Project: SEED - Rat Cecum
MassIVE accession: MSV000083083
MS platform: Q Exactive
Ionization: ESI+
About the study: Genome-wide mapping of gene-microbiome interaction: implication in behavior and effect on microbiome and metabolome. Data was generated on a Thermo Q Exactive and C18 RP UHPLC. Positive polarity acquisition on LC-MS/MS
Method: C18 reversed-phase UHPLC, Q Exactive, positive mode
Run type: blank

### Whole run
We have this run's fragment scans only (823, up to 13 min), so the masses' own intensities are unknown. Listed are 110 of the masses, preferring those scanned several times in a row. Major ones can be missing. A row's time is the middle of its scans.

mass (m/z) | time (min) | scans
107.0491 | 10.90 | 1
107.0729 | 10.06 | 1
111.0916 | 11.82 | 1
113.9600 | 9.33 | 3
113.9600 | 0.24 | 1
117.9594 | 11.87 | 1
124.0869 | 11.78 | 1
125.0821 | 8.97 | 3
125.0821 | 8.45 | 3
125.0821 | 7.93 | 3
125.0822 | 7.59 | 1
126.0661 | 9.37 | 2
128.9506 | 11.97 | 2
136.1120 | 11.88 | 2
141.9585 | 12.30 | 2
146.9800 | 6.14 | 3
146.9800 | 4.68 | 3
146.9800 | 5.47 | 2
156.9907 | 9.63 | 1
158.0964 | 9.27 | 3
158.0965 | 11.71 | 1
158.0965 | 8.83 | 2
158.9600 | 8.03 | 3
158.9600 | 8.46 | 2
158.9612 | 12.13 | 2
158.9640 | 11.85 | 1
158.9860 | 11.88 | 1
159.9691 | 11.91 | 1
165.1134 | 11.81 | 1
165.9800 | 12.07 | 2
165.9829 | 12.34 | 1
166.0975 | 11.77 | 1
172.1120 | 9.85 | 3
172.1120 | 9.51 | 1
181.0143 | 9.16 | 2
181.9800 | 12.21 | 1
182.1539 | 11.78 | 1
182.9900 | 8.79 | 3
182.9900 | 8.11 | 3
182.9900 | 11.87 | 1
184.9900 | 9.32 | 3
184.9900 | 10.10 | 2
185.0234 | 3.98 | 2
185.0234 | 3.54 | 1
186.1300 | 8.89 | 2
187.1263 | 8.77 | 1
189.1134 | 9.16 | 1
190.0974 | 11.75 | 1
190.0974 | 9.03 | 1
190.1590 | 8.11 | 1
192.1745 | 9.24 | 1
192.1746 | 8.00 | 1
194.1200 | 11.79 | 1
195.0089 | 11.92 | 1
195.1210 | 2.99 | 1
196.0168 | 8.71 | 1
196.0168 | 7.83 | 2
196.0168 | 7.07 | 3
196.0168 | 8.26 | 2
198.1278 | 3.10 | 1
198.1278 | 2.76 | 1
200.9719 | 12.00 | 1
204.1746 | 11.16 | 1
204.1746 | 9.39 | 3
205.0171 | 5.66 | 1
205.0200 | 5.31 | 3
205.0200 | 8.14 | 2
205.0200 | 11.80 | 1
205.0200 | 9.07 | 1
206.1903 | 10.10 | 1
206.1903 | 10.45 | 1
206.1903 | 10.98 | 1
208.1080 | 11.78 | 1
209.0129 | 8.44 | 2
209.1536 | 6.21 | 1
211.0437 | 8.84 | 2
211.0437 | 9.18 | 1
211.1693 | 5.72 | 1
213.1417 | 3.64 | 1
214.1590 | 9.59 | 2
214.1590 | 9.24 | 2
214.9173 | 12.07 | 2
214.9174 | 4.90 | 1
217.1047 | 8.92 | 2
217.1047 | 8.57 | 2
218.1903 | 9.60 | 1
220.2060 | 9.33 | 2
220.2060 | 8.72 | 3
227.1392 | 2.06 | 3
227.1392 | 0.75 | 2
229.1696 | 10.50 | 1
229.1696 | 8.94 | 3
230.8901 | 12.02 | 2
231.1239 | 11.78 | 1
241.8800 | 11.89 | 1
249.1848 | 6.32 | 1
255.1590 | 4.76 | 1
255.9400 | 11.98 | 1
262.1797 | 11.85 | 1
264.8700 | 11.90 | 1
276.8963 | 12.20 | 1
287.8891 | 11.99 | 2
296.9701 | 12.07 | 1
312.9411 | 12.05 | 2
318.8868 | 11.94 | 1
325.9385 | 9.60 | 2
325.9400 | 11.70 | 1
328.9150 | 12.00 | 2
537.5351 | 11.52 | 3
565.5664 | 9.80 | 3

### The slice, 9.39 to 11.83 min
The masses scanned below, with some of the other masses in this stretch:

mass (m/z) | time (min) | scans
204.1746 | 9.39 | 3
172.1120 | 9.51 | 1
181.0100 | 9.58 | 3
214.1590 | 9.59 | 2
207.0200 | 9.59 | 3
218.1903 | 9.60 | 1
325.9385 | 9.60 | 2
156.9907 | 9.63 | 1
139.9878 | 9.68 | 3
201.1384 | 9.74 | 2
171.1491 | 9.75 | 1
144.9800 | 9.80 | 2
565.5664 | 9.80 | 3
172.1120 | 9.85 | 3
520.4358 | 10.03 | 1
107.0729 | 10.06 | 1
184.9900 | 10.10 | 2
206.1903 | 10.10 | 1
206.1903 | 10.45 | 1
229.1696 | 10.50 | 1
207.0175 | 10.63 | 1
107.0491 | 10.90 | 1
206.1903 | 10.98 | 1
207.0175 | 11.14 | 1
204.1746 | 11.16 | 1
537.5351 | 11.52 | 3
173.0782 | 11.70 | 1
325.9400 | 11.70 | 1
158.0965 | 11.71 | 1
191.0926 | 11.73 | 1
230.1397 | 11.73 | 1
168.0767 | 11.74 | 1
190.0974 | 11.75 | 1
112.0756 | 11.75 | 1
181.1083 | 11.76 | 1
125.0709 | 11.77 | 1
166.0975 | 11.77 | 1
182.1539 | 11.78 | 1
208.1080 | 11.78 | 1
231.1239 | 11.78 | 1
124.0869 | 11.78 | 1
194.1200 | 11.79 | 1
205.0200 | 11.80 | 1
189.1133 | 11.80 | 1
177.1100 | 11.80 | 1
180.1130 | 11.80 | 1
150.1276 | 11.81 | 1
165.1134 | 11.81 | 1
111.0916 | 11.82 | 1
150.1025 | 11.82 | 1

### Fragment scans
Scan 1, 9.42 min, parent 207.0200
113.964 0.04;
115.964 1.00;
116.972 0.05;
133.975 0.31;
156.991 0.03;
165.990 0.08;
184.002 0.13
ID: Likely inorganic or metal-containing ion. A better scan would help confirm this. (p = 0.78)

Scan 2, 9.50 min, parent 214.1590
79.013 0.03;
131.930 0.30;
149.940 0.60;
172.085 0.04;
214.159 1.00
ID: Likely inorganic or metal-containing ion. A better scan would help confirm this. (p = 0.78)

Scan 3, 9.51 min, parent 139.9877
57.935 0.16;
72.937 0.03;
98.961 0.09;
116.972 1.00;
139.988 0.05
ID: Likely inorganic or metal-containing ion. (p = 0.80)

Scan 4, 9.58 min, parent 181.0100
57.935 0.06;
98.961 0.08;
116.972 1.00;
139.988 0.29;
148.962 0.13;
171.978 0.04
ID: Likely inorganic or metal-containing ion. (p = 0.80)

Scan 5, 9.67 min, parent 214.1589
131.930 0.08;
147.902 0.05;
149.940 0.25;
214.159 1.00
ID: Likely inorganic or metal-containing ion. A better scan would help confirm this. (p = 0.78)

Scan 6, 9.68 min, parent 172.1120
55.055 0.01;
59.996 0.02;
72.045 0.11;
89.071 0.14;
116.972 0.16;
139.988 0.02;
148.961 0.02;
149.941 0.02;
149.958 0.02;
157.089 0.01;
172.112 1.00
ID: Not annotated.

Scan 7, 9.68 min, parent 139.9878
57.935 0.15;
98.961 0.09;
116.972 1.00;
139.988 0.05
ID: Likely inorganic or metal-containing ion. (p = 0.80)

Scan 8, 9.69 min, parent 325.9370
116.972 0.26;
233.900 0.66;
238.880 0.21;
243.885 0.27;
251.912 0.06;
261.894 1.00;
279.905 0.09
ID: Likely inorganic or metal-containing ion. (p = 0.80)

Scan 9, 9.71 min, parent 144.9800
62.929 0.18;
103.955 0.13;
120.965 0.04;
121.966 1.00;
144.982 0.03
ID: Likely inorganic or metal-containing ion. A better scan would help confirm this. (p = 0.78)

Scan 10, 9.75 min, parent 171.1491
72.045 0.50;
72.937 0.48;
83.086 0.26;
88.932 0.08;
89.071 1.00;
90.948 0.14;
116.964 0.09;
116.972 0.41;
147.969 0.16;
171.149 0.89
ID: Tentatively 3-Cyclohexyl-1,1-dimethylurea, CN(C)C(=O)NC1CCCCC1 (C9H18N2O, [M+H]+). (p = 0.58).
Peaks: 171.149: C9H19N2O+ precursor; 89.071: C3H9N2O+ (loss of C6H10); 83.086: C6H11+ (loss of C3H8N2O); 72.045: C3H6NO+ (loss of C6H13N)
Structure candidates for C9H18N2O [M+H]+, most likely first: 3-Cyclohexyl-1,1-dimethylurea, CN(C)C(=O)NC1CCCCC1 0.58; other 0.42

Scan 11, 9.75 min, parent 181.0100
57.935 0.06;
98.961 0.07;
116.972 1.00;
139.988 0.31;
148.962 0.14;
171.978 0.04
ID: Likely inorganic or metal-containing ion. (p = 0.80)

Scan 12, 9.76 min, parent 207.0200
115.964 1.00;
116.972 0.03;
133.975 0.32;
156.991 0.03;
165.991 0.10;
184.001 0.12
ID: Likely inorganic or metal-containing ion. A better scan would help confirm this. (p = 0.78)

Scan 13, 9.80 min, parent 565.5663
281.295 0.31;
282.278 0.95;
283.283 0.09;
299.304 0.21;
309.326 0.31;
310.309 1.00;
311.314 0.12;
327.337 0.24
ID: Likely N-[2-(hexadecanoylamino)ethyl]octadecanamide, CCCCCCCCCCCCCCCCCC(=O)NCCNC(=O)CCCCCCCCCCCCCCC or a close isomer (C36H72N2O2, [M+H]+). (p = 0.73). Likely class: Fatty Acyls.
Peaks: 327.337: C20H43N2O+; 310.309: C20H40NO+; 309.326: C20H41N2+; 299.304: C18H39N2O+; 282.278: C18H36NO+; 281.295: C18H37N2+

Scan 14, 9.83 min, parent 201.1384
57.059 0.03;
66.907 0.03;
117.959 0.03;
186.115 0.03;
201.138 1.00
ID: Likely formula C13H16N2 ([M+H]+, ion C13H17N2+).

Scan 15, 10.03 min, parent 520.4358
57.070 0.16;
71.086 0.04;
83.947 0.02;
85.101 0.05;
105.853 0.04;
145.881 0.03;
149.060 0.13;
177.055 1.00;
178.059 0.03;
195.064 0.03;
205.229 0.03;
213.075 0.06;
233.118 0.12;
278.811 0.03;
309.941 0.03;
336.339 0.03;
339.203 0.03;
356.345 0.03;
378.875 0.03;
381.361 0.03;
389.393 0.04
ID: Likely formula C32H54O4 ([M+NH4]+, ion C32H58NO4+). (p = 0.96).
Peaks: 233.118: C14H17O3+; 177.055: C10H9O3+; 149.060: C9H9O2+; 85.101: C6H13+; 57.070: C4H9+

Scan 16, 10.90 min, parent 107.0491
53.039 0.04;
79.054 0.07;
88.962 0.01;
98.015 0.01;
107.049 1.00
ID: Composition C7H7O+; not identified further. (p = 1.00).
Peaks: 107.049: C7H7O+ precursor; 79.054: C6H7+ (loss of CO); 53.039: C4H5+ (loss of C3H2O)

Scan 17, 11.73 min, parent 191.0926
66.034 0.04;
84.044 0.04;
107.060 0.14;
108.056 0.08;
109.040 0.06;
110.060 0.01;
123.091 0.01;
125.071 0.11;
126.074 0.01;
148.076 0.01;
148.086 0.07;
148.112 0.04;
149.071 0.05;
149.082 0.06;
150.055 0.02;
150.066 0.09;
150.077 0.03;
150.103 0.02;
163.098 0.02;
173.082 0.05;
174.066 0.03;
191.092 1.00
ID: Composition C9H11N4O+; not identified further. (p = 1.00).
Peaks: 191.092: C9H11N4O+ precursor; 174.066: C9H8N3O+ (loss of NH3); 173.082: C9H9N4+ (loss of H2O); 163.098: C8H11N4+ (loss of CO); 150.066: C7H8N3O+ (loss of C2H3N); 149.082: C7H9N4+ (loss of C2H2O); 149.071: C8H9N2O+ (loss of CH2N2); 148.086: C8H10N3+ (loss of HNCO); 125.071: C6H9N2O+ (loss of C3H2N2); 123.091: C7H11N2+ (loss of C2N2O); 109.040: C5H5N2O+ (loss of C4H6N2); 108.056: C5H6N3+ (loss of C4H5NO); 107.060: C6H7N2+ (loss of C3H4N2O); 84.044: C4H6NO+; 66.034: C4H4N+

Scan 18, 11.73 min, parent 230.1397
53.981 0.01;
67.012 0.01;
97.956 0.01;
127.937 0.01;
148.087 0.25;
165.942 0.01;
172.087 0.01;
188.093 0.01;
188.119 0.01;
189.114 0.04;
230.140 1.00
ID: Composition C12H16N5+; not identified further. (p = 1.00).
Peaks: 230.140: C12H16N5+ precursor; 189.114: C10H13N4+ (loss of C2H3N); 188.119: C11H14N3+ (loss of CH2N2); 172.087: C10H10N3+ (loss of C2H6N2); 148.087: C8H10N3+ (loss of C4H6N2)

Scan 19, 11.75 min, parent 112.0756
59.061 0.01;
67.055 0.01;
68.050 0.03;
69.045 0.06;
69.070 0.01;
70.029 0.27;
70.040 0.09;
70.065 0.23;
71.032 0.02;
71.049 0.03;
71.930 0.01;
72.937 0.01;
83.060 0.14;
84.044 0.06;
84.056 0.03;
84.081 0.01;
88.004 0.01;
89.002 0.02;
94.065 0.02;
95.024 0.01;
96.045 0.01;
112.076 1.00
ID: Likely formula C6H9NO ([M+H]+, ion C6H10NO+). (p = 0.96).
Peaks: 112.076: C6H10NO+ precursor; 96.045: C5H6NO+ (loss of CH4); 94.065: C6H8N+ (loss of H2O); 84.044: C4H6NO+ (loss of C2H4); 71.049: C4H7O+ (loss of C2H3N); 70.065: C4H8N+ (loss of C2H2O); 70.029: C3H4NO+ (loss of C3H6); 68.050: C4H6N+ (loss of C2H4O); 67.055: C5H7+ (loss of CH3NO)
Structure candidates for C6H9NO [M+H]+, most likely first: N-Vinyl-2-pyrrolidone, C=CN1CCCC1=O 0.08; 2-methyl-3,5-dihydro-2H-pyridin-4-one, CC1CC(=O)CC=N1 0.05; Cc1nc(C)c(C)o1 0.04; 4-[(E)-prop-1-enyl]azetidin-2-one, CC=CC1CC(=O)N1 0.03; other 0.80

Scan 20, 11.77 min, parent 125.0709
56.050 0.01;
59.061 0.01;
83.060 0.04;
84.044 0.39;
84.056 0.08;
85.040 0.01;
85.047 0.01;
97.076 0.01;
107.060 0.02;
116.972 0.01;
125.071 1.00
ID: Composition C6H9N2O+; not identified further. (p = 1.00). Likely class: Diazines.
Peaks: 125.071: C6H9N2O+ precursor; 107.060: C6H7N2+ (loss of H2O); 84.044: C4H6NO+ (loss of C2H3N); 83.060: C4H7N2+ (loss of C2H2O)

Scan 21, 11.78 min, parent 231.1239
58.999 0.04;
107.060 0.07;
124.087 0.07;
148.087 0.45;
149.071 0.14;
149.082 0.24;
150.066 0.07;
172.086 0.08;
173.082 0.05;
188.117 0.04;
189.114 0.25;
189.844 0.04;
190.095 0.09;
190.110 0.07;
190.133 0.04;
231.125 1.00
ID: Composition C12H15N4O+; not identified further. (p = 0.99).
Peaks: 231.125: C12H15N4O+ precursor; 190.110: C11H14N2O+•; 189.114: C10H13N4+ (loss of C2H2O); 188.117: C11H14N3+ (loss of HNCO); 173.082: C9H9N4+ (loss of C3H6O); 172.086: C10H10N3+ (loss of C2H5NO); 150.066: C7H8N3O+ (loss of C5H7N); 149.082: C7H9N4+ (loss of C5H6O); 149.071: C8H9N2O+ (loss of C4H6N2); 148.087: C8H10N3+ (loss of C4H5NO); 124.087: C6H10N3+; 107.060: C6H7N2+

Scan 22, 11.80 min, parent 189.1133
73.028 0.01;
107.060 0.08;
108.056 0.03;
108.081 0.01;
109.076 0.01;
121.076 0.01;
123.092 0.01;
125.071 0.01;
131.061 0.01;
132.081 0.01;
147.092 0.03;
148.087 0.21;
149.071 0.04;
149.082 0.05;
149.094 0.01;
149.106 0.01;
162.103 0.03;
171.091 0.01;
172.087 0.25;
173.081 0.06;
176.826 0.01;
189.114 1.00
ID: Composition C10H13N4+; not identified further. (p = 1.00).
Peaks: 189.114: C10H13N4+ precursor; 173.081: C9H9N4+ (loss of CH4); 172.087: C10H10N3+ (loss of NH3); 162.103: C9H12N3+ (loss of HCN); 149.106: C9H13N2+ (loss of CN2); 149.082: C7H9N4+ (loss of C3H4); 148.087: C8H10N3+ (loss of C2H3N); 147.092: C9H11N2+ (loss of CH2N2); 108.056: C5H6N3+ (loss of C5H7N); 107.060: C6H7N2+ (loss of C4H6N2)

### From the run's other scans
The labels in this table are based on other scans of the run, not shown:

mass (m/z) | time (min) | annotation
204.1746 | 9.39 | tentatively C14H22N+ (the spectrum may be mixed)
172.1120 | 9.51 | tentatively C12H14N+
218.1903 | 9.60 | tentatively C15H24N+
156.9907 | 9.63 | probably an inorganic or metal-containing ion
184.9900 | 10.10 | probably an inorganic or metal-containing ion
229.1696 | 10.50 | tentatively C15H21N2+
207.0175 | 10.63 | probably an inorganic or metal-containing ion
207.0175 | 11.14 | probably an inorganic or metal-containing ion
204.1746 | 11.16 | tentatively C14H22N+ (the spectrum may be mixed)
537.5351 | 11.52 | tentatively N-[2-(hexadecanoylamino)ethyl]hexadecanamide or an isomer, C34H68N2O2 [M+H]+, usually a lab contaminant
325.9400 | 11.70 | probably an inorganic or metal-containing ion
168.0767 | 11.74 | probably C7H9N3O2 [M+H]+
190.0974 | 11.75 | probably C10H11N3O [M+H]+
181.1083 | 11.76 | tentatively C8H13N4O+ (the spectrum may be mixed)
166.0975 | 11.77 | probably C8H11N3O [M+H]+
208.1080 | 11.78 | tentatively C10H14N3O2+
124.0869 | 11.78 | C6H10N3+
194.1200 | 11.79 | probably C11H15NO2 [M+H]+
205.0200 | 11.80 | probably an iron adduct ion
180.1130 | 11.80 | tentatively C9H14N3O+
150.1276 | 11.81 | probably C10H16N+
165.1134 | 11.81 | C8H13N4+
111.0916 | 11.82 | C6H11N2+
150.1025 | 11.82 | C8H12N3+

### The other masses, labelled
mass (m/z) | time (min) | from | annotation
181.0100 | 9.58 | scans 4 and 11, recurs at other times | probably an inorganic or metal-containing ion (perhaps background, or a peak's tail)
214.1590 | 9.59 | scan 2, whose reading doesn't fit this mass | unlabelled
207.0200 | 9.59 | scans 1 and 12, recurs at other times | probably an inorganic or metal-containing ion (perhaps background, or a peak's tail)
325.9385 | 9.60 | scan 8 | probably an inorganic or metal-containing ion
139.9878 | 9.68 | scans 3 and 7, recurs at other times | probably an inorganic or metal-containing ion (perhaps background, or a peak's tail)
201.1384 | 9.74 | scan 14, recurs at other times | probably C13H16N2 [M+H]+ (perhaps background, or a peak's tail)
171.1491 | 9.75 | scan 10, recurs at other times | tentatively 3-Cyclohexyl-1,1-dimethylurea, C9H18N2O [M+H]+ (perhaps background, or a peak's tail)
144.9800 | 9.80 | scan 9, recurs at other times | probably an inorganic or metal-containing ion (perhaps background, or a peak's tail)
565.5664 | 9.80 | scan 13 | likely N-[2-(hexadecanoylamino)ethyl]octadecanamide or an isomer, C36H72N2O2 [M+H]+, usually a lab contaminant
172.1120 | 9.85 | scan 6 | unlabelled
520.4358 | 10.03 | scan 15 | probably C32H54O4 [M+NH4]+
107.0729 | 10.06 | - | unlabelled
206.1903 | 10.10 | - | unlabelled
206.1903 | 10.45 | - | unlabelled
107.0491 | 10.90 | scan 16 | C7H7O+
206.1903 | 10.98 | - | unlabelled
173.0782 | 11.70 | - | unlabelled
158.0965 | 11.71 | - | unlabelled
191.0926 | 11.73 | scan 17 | C9H11N4O+
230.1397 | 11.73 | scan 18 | C12H16N5+
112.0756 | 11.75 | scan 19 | probably C6H9NO [M+H]+
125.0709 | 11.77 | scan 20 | C6H9N2O+
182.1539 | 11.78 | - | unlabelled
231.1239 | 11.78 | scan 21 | C12H15N4O+
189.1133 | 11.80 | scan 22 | C10H13N4+
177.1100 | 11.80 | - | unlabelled